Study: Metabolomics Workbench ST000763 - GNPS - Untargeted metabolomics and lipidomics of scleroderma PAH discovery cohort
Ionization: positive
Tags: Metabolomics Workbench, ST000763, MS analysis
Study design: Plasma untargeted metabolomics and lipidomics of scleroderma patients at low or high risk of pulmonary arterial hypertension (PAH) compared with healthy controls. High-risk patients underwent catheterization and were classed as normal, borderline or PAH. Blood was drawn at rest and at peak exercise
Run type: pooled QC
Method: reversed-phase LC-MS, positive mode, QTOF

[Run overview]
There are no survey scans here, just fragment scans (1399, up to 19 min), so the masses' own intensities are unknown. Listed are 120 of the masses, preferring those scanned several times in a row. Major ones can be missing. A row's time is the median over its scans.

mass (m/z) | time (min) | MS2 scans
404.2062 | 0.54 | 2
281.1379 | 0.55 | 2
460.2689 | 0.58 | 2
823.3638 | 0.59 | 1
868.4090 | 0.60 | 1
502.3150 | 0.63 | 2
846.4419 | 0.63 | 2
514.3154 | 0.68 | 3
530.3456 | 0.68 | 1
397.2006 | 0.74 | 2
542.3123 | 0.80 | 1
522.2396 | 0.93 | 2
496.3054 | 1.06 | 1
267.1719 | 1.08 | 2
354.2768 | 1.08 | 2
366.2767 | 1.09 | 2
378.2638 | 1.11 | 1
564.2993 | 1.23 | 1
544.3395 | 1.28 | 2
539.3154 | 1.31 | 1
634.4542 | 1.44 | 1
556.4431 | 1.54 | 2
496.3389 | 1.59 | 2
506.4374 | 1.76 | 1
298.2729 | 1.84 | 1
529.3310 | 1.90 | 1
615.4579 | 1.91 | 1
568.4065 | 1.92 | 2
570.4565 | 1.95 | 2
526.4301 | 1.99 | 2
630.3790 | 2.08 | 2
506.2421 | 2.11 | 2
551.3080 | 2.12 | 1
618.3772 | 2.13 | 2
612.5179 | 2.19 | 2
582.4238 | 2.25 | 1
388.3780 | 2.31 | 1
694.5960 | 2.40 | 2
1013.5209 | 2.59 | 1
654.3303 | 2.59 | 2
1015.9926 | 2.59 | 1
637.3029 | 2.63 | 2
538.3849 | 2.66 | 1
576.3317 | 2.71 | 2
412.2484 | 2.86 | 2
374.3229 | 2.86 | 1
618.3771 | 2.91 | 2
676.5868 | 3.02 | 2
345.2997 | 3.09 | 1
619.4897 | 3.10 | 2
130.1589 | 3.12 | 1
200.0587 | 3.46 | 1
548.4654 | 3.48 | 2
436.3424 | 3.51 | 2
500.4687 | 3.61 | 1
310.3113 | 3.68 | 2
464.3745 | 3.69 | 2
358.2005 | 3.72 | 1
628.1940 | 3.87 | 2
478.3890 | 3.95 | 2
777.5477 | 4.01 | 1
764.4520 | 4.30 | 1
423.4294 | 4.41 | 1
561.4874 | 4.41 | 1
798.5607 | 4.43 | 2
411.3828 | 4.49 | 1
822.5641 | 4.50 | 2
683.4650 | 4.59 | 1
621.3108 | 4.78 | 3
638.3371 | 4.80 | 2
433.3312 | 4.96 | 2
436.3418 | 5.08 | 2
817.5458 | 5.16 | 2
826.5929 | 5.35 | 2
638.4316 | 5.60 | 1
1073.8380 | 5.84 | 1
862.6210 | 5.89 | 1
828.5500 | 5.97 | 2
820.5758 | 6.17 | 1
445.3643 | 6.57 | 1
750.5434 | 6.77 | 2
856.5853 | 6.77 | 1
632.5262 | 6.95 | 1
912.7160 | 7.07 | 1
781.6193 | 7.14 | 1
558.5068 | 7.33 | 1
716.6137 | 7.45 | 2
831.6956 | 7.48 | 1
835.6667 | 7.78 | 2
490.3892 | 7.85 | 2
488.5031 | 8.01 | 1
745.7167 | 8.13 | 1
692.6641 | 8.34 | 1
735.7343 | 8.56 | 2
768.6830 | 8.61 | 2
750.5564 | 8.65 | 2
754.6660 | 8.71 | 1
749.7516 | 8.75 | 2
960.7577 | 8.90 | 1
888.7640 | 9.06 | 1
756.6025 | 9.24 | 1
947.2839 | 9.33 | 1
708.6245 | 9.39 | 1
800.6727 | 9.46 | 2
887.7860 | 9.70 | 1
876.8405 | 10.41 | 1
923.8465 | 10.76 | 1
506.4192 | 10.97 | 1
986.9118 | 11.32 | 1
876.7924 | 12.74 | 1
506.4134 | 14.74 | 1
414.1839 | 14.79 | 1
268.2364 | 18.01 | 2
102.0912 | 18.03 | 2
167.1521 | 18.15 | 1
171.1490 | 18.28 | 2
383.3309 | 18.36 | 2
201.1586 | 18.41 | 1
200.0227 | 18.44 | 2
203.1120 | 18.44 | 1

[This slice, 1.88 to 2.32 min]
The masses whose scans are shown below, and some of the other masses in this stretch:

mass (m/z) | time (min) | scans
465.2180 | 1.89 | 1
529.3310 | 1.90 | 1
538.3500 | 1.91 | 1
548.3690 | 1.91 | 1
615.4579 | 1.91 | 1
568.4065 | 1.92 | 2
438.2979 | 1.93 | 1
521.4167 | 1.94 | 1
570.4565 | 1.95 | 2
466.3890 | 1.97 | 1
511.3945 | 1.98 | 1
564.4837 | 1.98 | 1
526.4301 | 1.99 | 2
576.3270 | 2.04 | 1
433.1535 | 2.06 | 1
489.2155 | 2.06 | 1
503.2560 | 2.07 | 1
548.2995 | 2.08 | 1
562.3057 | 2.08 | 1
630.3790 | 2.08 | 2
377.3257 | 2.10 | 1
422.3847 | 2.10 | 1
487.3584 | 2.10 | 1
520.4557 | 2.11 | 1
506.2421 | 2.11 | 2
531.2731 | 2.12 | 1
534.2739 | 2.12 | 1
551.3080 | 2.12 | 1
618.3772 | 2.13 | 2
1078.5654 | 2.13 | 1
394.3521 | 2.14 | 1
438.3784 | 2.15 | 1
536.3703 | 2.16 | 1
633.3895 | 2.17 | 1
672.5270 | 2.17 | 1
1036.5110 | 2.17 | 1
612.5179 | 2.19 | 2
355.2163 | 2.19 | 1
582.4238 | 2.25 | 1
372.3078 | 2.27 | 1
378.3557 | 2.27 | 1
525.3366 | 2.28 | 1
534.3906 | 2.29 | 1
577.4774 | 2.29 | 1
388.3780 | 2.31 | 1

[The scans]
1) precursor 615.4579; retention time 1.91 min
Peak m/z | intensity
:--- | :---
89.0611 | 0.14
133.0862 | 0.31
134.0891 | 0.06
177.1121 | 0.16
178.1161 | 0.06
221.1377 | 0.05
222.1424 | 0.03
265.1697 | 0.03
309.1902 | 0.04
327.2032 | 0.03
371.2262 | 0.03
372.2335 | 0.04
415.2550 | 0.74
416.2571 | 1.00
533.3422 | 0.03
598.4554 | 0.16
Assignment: C36H64NaO6+; most likely C36H64O6 as [M+Na]+. No structure assigned. This ion alone may not settle the call.
Annotated peaks:
  598.4554: C36H63NaO5+•
  416.2571: C23H37NaO5+•

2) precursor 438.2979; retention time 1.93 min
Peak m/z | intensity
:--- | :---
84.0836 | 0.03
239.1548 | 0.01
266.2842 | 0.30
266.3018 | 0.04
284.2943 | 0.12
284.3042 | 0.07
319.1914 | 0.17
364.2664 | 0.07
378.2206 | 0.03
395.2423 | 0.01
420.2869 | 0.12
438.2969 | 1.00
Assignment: Likely the lipid LPE O-16:1 (C21H44NO6P, [M+H]+).
Annotated peaks:
  438.2969: precursor
  420.2869: C21H43NO5P+ loss of H2O
  284.2943: C18H38NO+ loss of C3H7O5P
  266.2842: C18H36N+ loss of C3H9O6P

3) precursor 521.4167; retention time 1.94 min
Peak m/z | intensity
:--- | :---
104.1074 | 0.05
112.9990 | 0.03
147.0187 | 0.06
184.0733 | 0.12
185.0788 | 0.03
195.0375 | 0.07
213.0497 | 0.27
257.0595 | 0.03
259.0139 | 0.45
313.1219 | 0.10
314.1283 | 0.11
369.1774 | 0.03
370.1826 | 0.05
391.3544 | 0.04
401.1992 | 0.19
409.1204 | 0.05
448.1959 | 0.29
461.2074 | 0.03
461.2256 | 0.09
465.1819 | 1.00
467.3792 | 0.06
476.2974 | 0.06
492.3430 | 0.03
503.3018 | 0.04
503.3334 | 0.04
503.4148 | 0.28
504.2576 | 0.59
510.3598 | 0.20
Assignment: Best ion formula, uncertain: C32H57O5+. Much of the strong signal is not assigned to this ion.

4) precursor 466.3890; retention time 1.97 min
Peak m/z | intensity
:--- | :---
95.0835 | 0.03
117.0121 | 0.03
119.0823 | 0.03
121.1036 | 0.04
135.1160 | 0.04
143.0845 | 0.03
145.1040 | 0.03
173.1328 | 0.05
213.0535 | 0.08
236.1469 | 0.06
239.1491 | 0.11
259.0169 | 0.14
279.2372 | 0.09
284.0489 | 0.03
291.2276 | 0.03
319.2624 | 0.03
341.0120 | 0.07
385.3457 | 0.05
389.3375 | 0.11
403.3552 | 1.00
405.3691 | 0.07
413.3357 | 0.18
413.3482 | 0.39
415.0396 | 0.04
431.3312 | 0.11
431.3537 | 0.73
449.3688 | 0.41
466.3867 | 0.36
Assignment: Composition C28H52NO4+; not identified further. A better scan would help confirm this.

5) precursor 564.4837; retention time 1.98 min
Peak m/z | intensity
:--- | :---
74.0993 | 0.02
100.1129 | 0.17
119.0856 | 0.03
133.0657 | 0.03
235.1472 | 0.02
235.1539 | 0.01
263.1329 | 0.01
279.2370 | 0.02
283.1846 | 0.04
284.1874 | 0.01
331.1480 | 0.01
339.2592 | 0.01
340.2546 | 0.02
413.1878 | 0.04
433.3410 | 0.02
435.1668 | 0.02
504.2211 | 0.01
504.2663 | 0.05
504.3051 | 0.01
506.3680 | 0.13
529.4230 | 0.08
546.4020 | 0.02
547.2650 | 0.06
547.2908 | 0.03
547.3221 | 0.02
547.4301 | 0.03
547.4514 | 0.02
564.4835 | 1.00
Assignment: Low-mass fragments fit 119.0856 C9H11+, 100.1129 C6H14N+.

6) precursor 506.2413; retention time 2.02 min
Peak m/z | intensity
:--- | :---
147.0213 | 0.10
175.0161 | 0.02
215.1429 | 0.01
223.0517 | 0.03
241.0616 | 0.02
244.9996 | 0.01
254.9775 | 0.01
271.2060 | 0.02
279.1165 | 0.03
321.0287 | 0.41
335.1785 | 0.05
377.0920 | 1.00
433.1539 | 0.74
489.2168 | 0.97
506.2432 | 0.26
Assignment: C23H42NO7P2+; most likely C23H38O7P2 as [M+NH4]+. No structure assigned.
Annotated peaks:
  506.2432: precursor
  489.2168: C23H39O7P2+ loss of NH3
  433.1539: C19H31O7P2+ loss of C4H11N
  377.0920: C15H23O7P2+ loss of C8H19N
  335.1785: C19H28O3P+
  321.0287: C11H15O7P2+ loss of C12H27N
  147.0213: C5H8O3P+
Ranked candidates for C23H38O7P2 [M+NH4]+:
  CC(C)(C)c1cc(C(C)(C)C)c(OP2OCC3(CO2)COP(=O)(O)OC3)c(C(C)(C)C)c1 (in silico) 0.18
  none of these 0.82

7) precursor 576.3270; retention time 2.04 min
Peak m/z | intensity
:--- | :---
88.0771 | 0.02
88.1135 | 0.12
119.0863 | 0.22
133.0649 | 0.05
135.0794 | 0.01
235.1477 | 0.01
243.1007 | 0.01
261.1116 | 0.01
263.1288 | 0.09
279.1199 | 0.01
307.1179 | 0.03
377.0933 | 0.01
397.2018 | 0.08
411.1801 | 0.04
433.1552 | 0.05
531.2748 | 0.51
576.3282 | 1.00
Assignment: Ranked ion formulas (unconfirmed): C26H52NNaO9P+ 0.56. If right, neutral C26H52NO9P, [M+Na]+. Assuming C26H52NNaO9P+: assigned product ions: 531.2748 C24H45NaO9P+, 411.1801 C17H32O9P+, 397.2018 C17H34O8P+, 263.1288 C15H19O4+, 133.0649 C9H9O+, 119.0863 C9H11+, 88.1135 C5H14N+, 88.0771 C4H10NO+.

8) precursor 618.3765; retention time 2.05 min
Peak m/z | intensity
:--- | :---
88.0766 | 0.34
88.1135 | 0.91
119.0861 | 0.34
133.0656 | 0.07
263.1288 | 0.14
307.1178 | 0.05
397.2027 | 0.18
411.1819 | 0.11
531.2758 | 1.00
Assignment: Low-mass fragments fit 119.0861 C9H11+, 88.0766 C4H10NO+.

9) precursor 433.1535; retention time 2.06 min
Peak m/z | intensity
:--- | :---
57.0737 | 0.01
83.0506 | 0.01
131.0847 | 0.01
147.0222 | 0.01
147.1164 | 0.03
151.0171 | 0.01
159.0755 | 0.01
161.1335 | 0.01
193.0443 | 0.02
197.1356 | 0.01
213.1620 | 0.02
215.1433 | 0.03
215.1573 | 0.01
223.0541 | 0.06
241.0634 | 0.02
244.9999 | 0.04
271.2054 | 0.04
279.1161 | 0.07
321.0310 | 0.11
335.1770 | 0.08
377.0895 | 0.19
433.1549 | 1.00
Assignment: C24H27NaO4P+; most likely C24H27O4P as [M+Na]+. No structure assigned. This ion alone may not settle the call.
Annotated peaks:
  433.1549: precursor
  321.0310: C16H11NaO4P+ loss of C8H16
  215.1433: C15H19O+
  161.1335: C12H17+
  147.1164: C11H15+

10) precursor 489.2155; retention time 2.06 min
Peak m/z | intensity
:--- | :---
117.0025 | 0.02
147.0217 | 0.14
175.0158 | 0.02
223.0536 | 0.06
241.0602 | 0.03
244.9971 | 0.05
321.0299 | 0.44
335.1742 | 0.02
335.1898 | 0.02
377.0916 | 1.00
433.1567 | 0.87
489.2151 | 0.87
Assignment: Comes out with scan 6, and the two masses fit one molecule, C23H38O7P2, as [M+NH4]+ there and [M+H]+ here. So this ion is probably C23H39O7P2+.
Annotated peaks:
  489.2151: precursor
  433.1567: C19H31O7P2+ loss of C4H8
  377.0916: C15H23O7P2+ loss of C8H16
  321.0299: C11H15O7P2+ loss of C12H24
  244.9971: C5H11O7P2+
  223.0536: C11H12O3P+
  147.0217: C5H8O3P+

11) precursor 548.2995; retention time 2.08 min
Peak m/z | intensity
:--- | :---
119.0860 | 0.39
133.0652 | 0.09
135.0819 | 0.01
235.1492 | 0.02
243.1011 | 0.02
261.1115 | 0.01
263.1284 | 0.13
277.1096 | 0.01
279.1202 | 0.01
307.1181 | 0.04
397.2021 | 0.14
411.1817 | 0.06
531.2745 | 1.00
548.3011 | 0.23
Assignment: C33H42NO6+; most likely C33H38O6 as [M+NH4]+. No structure assigned.
Annotated peaks:
  548.3011: precursor
  531.2745: C33H39O6+ loss of NH3
  411.1817: C24H27O6+ loss of C9H15N
  397.2021: C24H29O5+ loss of C9H13NO
  263.1284: C15H19O4+
  133.0652: C9H9O+
  119.0860: C9H11+

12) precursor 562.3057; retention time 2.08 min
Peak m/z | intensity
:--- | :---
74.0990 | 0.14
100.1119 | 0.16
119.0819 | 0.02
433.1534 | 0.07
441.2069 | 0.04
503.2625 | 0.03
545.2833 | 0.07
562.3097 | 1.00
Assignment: Mass differences fit NH3 to 545.2833. Low-mass fragments fit 119.0819 C4H11N2O2+, 100.1119 C6H14N+.

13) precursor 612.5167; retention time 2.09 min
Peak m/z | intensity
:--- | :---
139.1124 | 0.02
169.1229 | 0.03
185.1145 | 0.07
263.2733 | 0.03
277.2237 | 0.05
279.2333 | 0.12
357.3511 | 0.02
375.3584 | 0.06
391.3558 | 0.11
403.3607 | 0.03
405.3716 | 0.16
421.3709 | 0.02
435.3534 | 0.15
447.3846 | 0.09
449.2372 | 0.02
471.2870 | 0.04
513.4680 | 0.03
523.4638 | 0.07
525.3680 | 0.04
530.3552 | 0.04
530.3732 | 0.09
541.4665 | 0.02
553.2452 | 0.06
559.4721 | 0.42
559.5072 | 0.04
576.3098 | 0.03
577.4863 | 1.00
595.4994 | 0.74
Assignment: C36H70NO6+; most likely C36H66O6 as [M+NH4]+. No structure assigned.
Annotated peaks:
  595.4994: C36H67O6+ loss of NH3
  577.4863: C36H65O5+ loss of H2O + NH3
  559.4721: C36H63O4+ loss of 2 H2O + NH3
  405.3716: C27H49O2+
  279.2333: C18H31O2+

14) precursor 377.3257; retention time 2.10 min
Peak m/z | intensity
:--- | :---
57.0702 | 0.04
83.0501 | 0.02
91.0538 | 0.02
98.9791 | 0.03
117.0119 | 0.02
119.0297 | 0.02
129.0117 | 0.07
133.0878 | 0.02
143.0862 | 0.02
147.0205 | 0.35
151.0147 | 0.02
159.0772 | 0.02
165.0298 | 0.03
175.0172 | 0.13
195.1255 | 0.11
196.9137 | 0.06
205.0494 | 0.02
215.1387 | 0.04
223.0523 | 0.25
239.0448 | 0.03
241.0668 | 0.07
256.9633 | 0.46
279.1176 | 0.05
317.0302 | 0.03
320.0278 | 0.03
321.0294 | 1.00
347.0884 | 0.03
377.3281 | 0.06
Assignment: Best ion formula, uncertain: C21H45O5+.

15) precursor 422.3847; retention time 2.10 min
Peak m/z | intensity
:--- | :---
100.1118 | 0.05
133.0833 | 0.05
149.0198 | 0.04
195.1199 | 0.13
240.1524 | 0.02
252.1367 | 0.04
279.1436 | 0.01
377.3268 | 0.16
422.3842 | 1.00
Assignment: Best ion formula, uncertain: C23H52NO5+. A better scan would help confirm this.

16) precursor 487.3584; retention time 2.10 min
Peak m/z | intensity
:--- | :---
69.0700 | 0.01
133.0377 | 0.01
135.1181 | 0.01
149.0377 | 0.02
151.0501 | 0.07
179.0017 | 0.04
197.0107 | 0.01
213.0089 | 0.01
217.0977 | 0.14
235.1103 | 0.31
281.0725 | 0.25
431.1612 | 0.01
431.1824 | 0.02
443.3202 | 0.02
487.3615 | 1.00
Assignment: Best ion formula, uncertain: C25H52NaO7+. This ion alone may not settle the call.

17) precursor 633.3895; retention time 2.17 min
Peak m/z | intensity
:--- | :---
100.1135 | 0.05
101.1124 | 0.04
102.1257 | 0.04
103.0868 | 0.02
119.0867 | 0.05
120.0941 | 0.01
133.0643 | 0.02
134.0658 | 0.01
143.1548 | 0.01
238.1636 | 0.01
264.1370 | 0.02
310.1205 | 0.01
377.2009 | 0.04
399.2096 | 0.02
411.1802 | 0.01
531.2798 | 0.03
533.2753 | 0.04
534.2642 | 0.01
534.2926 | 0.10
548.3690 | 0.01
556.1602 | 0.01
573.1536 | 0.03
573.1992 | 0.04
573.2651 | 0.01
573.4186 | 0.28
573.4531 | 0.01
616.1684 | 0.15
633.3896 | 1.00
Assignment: Low-mass fragments fit 119.0867 C9H11+, 103.0868 C4H11N2O+, 100.1135 C6H14N+.

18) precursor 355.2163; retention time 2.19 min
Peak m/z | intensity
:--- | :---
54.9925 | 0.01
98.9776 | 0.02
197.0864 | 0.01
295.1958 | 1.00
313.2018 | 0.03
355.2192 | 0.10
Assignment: Mass differences fit C2H4O2 to 295.1958. Ranked ion formulas (unconfirmed): C17H31N4O2S+ 0.14.

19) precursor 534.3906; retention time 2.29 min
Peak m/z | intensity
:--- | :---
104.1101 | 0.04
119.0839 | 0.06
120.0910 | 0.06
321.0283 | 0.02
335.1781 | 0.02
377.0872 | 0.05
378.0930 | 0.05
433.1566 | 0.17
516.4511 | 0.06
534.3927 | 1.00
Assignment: Best ion formula, uncertain: C28H57NO6P+. A better scan would help confirm this.

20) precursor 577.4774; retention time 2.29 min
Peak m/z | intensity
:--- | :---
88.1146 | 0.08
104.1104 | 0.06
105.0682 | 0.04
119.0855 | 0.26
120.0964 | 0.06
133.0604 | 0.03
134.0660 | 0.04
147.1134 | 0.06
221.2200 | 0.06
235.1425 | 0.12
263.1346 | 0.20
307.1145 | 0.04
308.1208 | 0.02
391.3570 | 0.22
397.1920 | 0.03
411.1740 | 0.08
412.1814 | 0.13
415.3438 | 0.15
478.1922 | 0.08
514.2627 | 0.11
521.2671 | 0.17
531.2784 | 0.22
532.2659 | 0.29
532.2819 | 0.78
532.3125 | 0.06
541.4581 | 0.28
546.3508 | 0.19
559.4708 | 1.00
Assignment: Mass differences fit H2O to 559.4708, 2 H2O to 541.4581. Low-mass fragments fit 147.1134 C6H15N2O2+, 119.0855 C9H11+.

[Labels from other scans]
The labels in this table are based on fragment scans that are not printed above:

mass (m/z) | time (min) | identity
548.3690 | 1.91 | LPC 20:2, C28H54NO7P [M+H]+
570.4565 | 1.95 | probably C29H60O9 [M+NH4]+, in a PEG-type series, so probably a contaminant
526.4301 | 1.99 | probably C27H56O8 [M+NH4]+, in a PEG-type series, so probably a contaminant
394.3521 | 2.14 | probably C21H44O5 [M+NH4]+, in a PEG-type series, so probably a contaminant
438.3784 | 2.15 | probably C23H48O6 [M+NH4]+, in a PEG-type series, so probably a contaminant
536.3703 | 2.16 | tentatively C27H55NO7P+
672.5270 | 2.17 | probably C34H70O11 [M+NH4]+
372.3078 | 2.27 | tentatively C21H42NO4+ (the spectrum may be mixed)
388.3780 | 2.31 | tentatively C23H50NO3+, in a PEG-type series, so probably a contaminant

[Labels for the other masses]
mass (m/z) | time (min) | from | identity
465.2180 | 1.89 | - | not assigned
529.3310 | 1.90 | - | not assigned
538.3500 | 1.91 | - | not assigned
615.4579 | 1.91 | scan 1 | probably C36H64O6 [M+Na]+
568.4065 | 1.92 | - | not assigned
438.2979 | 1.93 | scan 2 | likely LPE O-16:1, C21H44NO6P [M+H]+
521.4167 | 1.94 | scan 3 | tentatively C32H57O5+ (the spectrum may be mixed)
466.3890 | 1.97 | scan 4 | probably C28H52NO4+
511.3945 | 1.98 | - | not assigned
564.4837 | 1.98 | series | likely an ethoxylated polymer, one of a series with steps of C2H4O
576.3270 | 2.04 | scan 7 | not assigned
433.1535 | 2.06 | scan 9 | probably C24H27O4P [M+Na]+
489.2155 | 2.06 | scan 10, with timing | probably [M+H]+ of the molecule that gives 506.2421 (C23H38O7P2)
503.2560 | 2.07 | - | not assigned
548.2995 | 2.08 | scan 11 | probably C33H38O6 [M+NH4]+
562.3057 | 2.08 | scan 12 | not assigned
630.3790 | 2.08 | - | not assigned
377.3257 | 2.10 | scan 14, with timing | probably [M+H]+ of the molecule that gives 394.3521 (C21H44O5), in a PEG-type series, so probably a contaminant
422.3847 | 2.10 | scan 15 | tentatively C23H52NO5+
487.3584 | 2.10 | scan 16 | tentatively C25H52NaO7+
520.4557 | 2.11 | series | likely an ethoxylated polymer, one of a series with steps of C2H4O
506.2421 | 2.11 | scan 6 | probably C23H38O7P2 [M+NH4]+
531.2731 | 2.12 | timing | probably [M+H]+ of the molecule that gives 548.2995 (C33H38O6)
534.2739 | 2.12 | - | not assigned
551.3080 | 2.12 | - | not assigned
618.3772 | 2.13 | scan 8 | not assigned
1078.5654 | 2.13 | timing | probably [2M+NH4]+ of the molecule that gives 548.2995 (C33H38O6)
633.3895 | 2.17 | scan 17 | not assigned
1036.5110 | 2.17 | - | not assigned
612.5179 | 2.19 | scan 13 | probably C36H66O6 [M+NH4]+
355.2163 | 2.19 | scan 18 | not assigned
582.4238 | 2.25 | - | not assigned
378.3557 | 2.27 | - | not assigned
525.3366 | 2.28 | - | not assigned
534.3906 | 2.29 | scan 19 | tentatively C28H57NO6P+
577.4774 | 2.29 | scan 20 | not assigned

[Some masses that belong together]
- At 2.08 min, 3 masses probably come from one molecule, C33H38O6: 548.2995 [M+NH4]+, 531.2731 [M+H]+ and 1078.5654 [2M+NH4]+.
- At 2.11 min, 2 masses probably come from one molecule, C23H38O7P2: 506.2421 [M+NH4]+ and 489.2155 [M+H]+.
- At 2.14 min, 2 masses probably come from one molecule, C21H44O5, in a PEG-type series, so probably a contaminant: 394.3521 [M+NH4]+ and 377.3257 [M+H]+.